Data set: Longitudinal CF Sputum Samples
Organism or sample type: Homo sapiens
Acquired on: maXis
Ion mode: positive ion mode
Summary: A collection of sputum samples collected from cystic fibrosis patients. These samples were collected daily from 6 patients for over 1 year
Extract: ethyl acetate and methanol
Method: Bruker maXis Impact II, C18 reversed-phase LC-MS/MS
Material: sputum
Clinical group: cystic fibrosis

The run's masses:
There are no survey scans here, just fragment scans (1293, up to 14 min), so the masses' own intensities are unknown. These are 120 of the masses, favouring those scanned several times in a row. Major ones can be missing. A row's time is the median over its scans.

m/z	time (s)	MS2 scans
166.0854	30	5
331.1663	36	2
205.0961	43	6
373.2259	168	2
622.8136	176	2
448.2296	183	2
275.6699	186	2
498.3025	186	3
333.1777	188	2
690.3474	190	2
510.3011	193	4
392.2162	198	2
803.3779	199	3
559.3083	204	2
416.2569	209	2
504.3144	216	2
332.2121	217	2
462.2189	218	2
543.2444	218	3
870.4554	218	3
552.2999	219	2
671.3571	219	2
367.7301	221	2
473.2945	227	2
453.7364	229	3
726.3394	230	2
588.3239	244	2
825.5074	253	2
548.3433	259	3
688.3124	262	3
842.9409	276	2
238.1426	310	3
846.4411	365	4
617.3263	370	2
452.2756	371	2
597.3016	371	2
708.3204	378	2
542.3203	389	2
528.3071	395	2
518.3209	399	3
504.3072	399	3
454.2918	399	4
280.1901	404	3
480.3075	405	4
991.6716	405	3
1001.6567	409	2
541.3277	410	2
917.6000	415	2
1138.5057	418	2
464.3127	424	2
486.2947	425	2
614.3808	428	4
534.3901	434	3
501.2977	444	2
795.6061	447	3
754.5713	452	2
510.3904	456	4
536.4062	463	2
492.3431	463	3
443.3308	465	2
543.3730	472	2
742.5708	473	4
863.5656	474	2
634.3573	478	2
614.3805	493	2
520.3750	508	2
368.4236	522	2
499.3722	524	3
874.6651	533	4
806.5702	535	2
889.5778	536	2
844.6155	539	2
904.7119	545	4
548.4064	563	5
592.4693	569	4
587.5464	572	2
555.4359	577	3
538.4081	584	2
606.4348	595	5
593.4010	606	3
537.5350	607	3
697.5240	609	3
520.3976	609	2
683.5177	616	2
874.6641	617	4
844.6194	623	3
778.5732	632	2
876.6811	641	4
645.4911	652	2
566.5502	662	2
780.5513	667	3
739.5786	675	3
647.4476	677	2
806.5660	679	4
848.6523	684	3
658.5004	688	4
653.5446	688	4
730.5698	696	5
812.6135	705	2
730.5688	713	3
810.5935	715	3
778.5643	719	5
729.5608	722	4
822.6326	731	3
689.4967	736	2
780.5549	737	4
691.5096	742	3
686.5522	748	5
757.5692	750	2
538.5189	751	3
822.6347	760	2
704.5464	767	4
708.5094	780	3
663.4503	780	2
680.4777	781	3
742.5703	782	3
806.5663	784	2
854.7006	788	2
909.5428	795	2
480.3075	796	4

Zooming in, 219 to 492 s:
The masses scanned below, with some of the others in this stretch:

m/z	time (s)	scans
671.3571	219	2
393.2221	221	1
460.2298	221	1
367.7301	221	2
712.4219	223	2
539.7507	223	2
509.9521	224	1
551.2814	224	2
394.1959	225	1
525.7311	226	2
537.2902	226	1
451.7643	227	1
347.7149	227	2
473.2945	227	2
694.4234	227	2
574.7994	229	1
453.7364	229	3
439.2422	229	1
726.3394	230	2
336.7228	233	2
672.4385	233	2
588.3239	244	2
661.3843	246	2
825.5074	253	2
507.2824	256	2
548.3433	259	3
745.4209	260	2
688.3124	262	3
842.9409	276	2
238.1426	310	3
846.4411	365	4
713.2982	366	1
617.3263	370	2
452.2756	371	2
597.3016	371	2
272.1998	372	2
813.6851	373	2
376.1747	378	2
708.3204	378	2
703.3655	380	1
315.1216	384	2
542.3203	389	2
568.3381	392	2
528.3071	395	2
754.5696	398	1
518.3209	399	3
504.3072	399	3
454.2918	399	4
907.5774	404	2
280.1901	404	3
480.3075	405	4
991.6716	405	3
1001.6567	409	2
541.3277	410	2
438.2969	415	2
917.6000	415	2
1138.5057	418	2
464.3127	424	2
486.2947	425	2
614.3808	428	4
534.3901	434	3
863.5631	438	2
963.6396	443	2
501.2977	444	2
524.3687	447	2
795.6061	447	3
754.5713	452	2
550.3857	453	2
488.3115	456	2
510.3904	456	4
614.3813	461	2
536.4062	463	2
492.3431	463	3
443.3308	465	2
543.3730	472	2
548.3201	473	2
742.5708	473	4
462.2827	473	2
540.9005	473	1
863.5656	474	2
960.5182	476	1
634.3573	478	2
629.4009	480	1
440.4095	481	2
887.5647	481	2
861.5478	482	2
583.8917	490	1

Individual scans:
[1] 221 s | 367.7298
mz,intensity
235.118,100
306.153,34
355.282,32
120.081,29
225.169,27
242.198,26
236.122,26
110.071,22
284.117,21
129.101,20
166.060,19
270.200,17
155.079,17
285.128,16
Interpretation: Small ions: 120.081 C8H10N+. Commonly read as 120.081 (phenylalanine immonium), though other structures fit.

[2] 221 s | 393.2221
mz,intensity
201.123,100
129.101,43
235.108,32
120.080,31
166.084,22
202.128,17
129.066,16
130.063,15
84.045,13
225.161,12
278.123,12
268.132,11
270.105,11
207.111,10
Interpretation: Small ions: 120.080 C8H10N+. Commonly read as 120.080 (phenylalanine immonium), though other structures fit.

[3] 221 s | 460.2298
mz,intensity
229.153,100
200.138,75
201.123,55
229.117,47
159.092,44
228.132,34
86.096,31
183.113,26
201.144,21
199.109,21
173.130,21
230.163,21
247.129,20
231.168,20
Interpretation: Small ions: 86.096 C5H12N+. Commonly read as 86.096 (leucine or isoleucine immonium), though other structures fit.

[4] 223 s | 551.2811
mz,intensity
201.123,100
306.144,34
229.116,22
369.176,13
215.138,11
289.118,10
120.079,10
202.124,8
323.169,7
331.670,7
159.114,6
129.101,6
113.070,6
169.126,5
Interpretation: Likely formula C25H38N6O8 ([M+H]+, ion C25H39N6O8+). Confidence 0.80.
Peaks: 113.070: C5H9N2O+ | 120.079: C8H10N+ | 129.101: C6H13N2O+ | 201.123: C9H17N2O3+ | 215.138: C10H19N2O3+ | 229.116: C10H17N2O4+

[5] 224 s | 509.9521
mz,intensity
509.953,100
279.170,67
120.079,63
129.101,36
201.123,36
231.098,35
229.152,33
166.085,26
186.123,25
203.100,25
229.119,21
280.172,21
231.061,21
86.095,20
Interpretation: Small ions: 86.095 C5H12N+. Commonly read as 86.095 (leucine or isoleucine immonium), though other structures fit.

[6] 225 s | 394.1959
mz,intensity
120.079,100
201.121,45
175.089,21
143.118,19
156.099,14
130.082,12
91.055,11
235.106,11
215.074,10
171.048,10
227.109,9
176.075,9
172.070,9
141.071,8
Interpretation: Ion formula probably C19H28N3O6+. Confidence 0.69.
Candidates for C19H27N3O6 [M+H]+, with the chance of each: 0.08 Asp-Leu-Phe, CC(C)CC(NC(=O)C(N)CC(=O)O)C(=O)NC(Cc1ccccc1)C(=O)O | 0.06 Asp-Phe-Leu, CC(C)CC(NC(=O)C(Cc1ccccc1)NC(=O)C(N)CC(=O)O)C(=O)O | 0.05 Phe-Asp-Leu, CC(C)CC(NC(=O)C(CC(=O)O)NC(=O)C(N)Cc1ccccc1)C(=O)O | 0.04 Asp-Phe-Ile, CCC(C)C(NC(=O)C(Cc1ccccc1)NC(=O)C(N)CC(=O)O)C(=O)O | 0.77 none of these
Peaks: 120.079: C8H10N+ | 172.070: C6H10N3O3+ | 201.121: C9H17N2O3+ (loss of C10H11NO3) | 235.106: C12H15N2O3+ (loss of C7H13NO3)

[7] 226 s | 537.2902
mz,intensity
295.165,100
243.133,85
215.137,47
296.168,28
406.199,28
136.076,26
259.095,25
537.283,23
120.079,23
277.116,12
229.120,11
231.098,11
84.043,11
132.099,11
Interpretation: Likely formula C26H40N4O8 ([M+H]+, ion C26H41N4O8+). Confidence 0.89. Class: Polypeptides.
Peaks: 84.043: C4H6NO+ | 120.079: C8H10N+ | 215.137: C10H19N2O3+ | 229.120: C15H17O2+ | 231.098: C12H13N3O2+• | 243.133: C11H19N2O4+ | 277.116: C14H17N2O4+ | 295.165: C18H21N3O+• | 406.199: C25H28NO4+ | 537.283: C26H41N4O8+ precursor

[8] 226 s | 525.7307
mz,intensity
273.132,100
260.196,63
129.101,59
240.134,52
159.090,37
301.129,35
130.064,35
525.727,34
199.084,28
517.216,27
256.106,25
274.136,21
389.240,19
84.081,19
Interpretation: Small ions: 159.090 C10H11N2+, 130.064 C9H8N+, 84.081 C5H10N+. Commonly read as 159.090 (tryptophan immonium), 130.064 (indole methylene), 84.081 (lysine or pipecolate immonium), though other structures fit.

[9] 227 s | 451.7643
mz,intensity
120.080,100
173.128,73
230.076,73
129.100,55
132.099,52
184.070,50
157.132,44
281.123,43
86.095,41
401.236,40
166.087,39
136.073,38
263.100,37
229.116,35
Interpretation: Small ions: 120.080 C8H10N+. Commonly read as 120.080 (phenylalanine immonium), though other structures fit.

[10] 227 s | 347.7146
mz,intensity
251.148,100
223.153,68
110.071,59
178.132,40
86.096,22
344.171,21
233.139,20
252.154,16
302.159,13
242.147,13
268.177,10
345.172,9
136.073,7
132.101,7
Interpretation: Small ions: 132.101 C6H14NO2+, 86.096 C5H12N+. Commonly read as 86.096 (leucine or isoleucine immonium), though other structures fit.

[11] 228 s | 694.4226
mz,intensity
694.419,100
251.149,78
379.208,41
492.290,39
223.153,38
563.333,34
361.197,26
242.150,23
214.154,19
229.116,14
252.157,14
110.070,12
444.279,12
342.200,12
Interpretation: Likely formula C32H55N9O8 ([M+H]+, ion C32H56N9O8+). Confidence 0.88.
Peaks: 110.070: C5H8N3+ | 214.154: C10H20N3O2+ | 223.153: C10H23O5+ | 229.116: C10H17N2O4+ | 251.149: C12H19N4O2+ | 563.333: C31H43N6O4+ | 694.419: C32H56N9O8+ precursor

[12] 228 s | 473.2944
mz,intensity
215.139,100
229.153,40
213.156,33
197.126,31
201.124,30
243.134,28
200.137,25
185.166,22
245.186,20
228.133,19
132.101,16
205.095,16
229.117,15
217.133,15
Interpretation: Ion formula probably C22H41N4O7+. This scan alone may not settle the call. Confidence 0.71.
Peaks: 132.101: C6H14NO2+ | 197.126: C10H17N2O2+ | 201.124: C12H15N3+• | 205.095: C11H13N2O2+ | 215.139: C10H19N2O3+ | 217.133: C13H17N2O+ | 228.133: C10H18N3O3+ | 229.117: C10H17N2O4+ | 229.153: C11H21N2O3+ | 243.134: C14H17N3O+• | 245.186: C15H23N3+•

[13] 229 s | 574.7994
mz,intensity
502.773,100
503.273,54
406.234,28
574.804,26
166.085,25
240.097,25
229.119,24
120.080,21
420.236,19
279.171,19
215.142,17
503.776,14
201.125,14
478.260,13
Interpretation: Small ions: 120.080 C8H10N+. Commonly read as 120.080 (phenylalanine immonium), though other structures fit.

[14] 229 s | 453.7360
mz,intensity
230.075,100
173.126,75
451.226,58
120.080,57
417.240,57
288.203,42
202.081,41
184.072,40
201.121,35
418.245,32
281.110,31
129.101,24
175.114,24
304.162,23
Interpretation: Small ions: 120.080 C8H10N+. Commonly read as 120.080 (phenylalanine immonium), though other structures fit.

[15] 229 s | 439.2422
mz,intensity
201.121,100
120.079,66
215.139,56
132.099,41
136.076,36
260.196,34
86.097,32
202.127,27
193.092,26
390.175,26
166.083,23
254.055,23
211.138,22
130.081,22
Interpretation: Ion formula probably C22H35N2O7+. This scan alone may not settle the call.

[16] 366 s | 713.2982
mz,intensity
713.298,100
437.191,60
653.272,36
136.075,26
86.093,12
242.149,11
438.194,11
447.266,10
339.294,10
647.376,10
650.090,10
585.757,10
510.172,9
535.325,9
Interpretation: Small ions: 136.075 C8H10NO+. Commonly read as 136.075 (tyrosine immonium), though other structures fit.

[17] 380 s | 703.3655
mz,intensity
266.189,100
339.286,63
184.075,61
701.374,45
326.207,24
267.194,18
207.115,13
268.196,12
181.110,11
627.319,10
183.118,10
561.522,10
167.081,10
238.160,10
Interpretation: Not annotated.

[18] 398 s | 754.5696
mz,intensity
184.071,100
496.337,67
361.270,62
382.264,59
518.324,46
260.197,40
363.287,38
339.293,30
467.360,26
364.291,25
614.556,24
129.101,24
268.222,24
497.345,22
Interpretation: Ion formula probably C43H81NO7P+. This scan alone may not settle the call. Confidence 0.75.
Peaks: 361.270: C23H37O3+ | 363.287: C23H39O3+ | 467.360: C28H52O3P+ | 496.337: C24H51NO7P+ | 614.556: C37H77NO3P+ (loss of C6H4O4)

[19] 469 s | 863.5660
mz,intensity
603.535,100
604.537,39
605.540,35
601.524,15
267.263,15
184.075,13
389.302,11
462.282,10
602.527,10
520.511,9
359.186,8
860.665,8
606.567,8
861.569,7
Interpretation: Ion formula probably C45H84O13P+. This scan alone may not settle the call.

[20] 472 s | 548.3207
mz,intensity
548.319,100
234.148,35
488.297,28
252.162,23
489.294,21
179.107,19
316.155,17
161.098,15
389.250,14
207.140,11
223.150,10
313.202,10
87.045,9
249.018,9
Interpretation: Losses from the precursor: C2H4O2 to 488.297.

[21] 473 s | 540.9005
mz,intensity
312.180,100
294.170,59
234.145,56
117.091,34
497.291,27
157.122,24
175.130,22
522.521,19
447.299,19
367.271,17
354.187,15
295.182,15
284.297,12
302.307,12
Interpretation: Small ions: 157.122 C9H17O2+, 117.091 C6H13O2+.

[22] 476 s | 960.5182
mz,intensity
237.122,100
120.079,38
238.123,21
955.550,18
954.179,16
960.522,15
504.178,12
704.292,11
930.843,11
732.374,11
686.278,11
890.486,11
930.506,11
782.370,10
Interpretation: Losses from the precursor: CH2O to 930.506. Small ions: 120.079 C8H10N+. Commonly read as 120.079 (phenylalanine immonium), though other structures fit.

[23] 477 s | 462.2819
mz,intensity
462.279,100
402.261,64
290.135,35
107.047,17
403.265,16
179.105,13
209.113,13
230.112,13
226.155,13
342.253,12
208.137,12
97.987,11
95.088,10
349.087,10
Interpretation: Ion formula probably C24H41NNaO6+. Confidence 0.59.
Peaks: 97.987: C3NO3+ | 179.105: C11H15O2+ | 209.113: C10H18NaO3+ | 226.155: C14H21NNa+ | 230.112: C12H17NNaO2+ | 290.135: C14H21NNaO4+ (loss of C10H20O2) | 342.253: C23H34O2+• | 462.279: C24H41NNaO6+ precursor

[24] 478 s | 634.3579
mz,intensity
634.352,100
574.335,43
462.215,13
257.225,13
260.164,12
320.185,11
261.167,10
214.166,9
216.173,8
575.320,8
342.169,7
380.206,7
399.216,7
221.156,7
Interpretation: Losses from the precursor: C2H4O2 to 574.335.

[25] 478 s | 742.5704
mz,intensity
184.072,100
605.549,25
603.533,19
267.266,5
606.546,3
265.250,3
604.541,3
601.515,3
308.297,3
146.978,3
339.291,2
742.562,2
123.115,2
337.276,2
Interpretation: Likely formula C42H80NO7P ([M+H]+, ion C42H81NO7P+). Confidence 0.84. Class: Glycerophospholipids. This scan alone may not settle the call.
Peaks: 267.266: C18H35O+ | 603.533: C39H71O4+ (loss of C3H10NO3P) | 605.549: C39H73O4+ (loss of C3H8NO3P) | 742.562: C42H81NO7P+ precursor

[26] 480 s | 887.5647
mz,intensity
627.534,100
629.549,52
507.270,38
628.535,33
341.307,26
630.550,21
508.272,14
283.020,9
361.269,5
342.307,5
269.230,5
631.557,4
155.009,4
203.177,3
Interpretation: Tentatively the lipid PI 38:4 (C47H83O13P, [M+H]+). Confidence 0.52.
Peaks: 283.020: C8H12O9P+ | 507.270: C24H44O9P+ | 627.534: C41H71O4+ | 629.549: C41H73O4+

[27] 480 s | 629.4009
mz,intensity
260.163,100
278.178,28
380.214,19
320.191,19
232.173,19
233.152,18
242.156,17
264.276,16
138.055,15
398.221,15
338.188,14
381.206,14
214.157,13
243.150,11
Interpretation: Small ions: 138.055 C7H8NO2+.

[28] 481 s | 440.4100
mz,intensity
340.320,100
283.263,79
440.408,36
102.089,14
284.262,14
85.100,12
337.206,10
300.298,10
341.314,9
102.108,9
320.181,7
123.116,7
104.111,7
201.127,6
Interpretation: Ion formula probably C27H54NO3+. Confidence 0.57.
Peaks: 85.100: C6H13+ | 123.116: C9H15+ | 283.263: C18H35O2+ (loss of C9H19NO) | 340.320: C21H42NO2+ (loss of C6H12O) | 440.408: C27H54NO3+ precursor

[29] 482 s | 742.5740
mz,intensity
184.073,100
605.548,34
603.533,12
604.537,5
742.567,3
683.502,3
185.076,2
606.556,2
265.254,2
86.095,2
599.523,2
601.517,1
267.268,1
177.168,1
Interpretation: Likely formula C42H80NO7P ([M+H]+, ion C42H81NO7P+). Confidence 0.84. Class: Glycerophospholipids. This scan alone may not settle the call.
Peaks: 603.533: C39H71O4+ (loss of C3H10NO3P) | 605.548: C39H73O4+ (loss of C3H8NO3P) | 742.567: C42H81NO7P+ precursor

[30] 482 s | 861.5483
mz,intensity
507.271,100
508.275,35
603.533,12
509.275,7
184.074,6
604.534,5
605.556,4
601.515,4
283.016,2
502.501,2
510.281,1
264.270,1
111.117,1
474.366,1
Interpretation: Tentatively the lipid PI 36:3 (C45H81O13P, [M+H]+). This scan alone may not settle the call. Confidence 0.65.
Peaks: 507.271: C24H44O9P+ | 601.515: C39H69O4+ | 603.533: C39H71O4+

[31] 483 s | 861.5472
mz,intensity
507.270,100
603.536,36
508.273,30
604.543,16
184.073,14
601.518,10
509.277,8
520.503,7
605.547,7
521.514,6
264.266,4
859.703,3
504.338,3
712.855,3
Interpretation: Tentatively the lipid PI 36:3 (C45H81O13P, [M+H]+). This scan alone may not settle the call. Confidence 0.68.
Peaks: 507.270: C24H44O9P+ | 601.518: C39H69O4+

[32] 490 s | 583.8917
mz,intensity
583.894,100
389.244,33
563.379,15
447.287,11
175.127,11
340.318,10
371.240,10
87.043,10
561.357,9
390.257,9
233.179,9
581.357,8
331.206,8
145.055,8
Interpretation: Small ions: 87.043 C4H7O2+.

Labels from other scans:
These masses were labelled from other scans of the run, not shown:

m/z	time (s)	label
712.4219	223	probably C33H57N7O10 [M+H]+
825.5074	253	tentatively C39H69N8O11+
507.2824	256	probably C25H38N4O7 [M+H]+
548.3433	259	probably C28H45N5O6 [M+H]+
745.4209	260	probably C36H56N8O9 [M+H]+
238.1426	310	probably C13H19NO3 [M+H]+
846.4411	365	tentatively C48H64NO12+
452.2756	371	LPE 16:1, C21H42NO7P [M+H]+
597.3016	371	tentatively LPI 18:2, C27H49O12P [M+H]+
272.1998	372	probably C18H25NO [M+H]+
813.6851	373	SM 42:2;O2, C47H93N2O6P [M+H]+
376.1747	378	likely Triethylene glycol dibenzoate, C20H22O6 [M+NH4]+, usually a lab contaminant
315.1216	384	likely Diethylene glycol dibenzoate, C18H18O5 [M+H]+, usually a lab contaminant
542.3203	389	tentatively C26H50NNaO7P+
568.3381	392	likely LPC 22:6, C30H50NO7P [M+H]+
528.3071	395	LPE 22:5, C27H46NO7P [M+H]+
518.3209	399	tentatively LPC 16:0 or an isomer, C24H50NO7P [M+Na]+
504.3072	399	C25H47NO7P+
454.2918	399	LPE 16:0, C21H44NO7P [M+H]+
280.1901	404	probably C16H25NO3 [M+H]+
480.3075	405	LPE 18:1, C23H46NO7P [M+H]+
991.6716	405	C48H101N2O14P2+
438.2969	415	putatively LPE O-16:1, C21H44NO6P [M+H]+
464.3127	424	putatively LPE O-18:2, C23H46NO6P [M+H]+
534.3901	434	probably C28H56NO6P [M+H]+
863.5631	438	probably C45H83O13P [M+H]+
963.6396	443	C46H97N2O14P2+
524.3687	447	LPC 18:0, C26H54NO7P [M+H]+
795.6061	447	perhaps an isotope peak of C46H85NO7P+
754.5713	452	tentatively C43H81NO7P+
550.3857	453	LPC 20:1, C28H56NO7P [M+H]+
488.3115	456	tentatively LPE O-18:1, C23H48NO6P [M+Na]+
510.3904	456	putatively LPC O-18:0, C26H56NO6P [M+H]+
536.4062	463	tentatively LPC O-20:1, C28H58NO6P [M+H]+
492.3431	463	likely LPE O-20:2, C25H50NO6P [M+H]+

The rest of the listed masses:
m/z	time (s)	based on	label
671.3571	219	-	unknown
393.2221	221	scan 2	unknown
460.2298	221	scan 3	unknown
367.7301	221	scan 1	unknown
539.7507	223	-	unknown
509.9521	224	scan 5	unknown
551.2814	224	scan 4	probably C25H38N6O8 [M+H]+
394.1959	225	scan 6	tentatively C19H28N3O6+
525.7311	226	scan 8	unknown
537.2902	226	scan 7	probably C26H40N4O8 [M+H]+
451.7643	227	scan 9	unknown
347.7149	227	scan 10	unknown
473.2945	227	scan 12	tentatively C22H41N4O7+
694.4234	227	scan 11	probably C32H55N9O8 [M+H]+
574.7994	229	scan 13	unknown
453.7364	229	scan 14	unknown
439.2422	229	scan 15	tentatively C22H35N2O7+
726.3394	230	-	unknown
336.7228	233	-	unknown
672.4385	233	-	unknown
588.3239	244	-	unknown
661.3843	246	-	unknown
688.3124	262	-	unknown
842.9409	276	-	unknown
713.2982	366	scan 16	unknown
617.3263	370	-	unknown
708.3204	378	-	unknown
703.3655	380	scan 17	unknown
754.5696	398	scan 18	tentatively C43H81NO7P+
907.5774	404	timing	probably [2M+H]+ of the molecule that gives 454.2918 (LPE 16:0)
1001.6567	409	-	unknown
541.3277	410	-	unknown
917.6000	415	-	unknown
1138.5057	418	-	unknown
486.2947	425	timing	probably [M+Na]+ of the molecule that gives 464.3127 (putatively LPE O-18:2)
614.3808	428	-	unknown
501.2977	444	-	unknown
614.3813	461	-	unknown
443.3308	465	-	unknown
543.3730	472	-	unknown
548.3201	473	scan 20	unknown
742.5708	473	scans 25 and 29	probably C42H80NO7P [M+H]+
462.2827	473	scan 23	tentatively C24H41NNaO6+
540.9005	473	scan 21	unknown
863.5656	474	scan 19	tentatively C45H84O13P+
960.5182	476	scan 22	unknown
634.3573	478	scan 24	unknown
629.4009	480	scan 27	unknown
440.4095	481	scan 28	tentatively C27H54NO3+
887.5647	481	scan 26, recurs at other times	tentatively PI 38:4, C47H83O13P [M+H]+ (perhaps background, or a peak's tail)
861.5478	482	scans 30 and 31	tentatively PI 36:3, C45H81O13P [M+H]+
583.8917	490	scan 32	unknown

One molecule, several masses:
- At 399 s, 2 masses probably come from one molecule, LPE 16:0 (C21H44NO7P): 454.2918 [M+H]+ and 907.5774 [2M+H]+.
- At 424 s, 2 masses probably come from one molecule, putatively LPE O-18:2 (C23H46NO6P): 464.3127 [M+H]+ and 486.2947 [M+Na]+.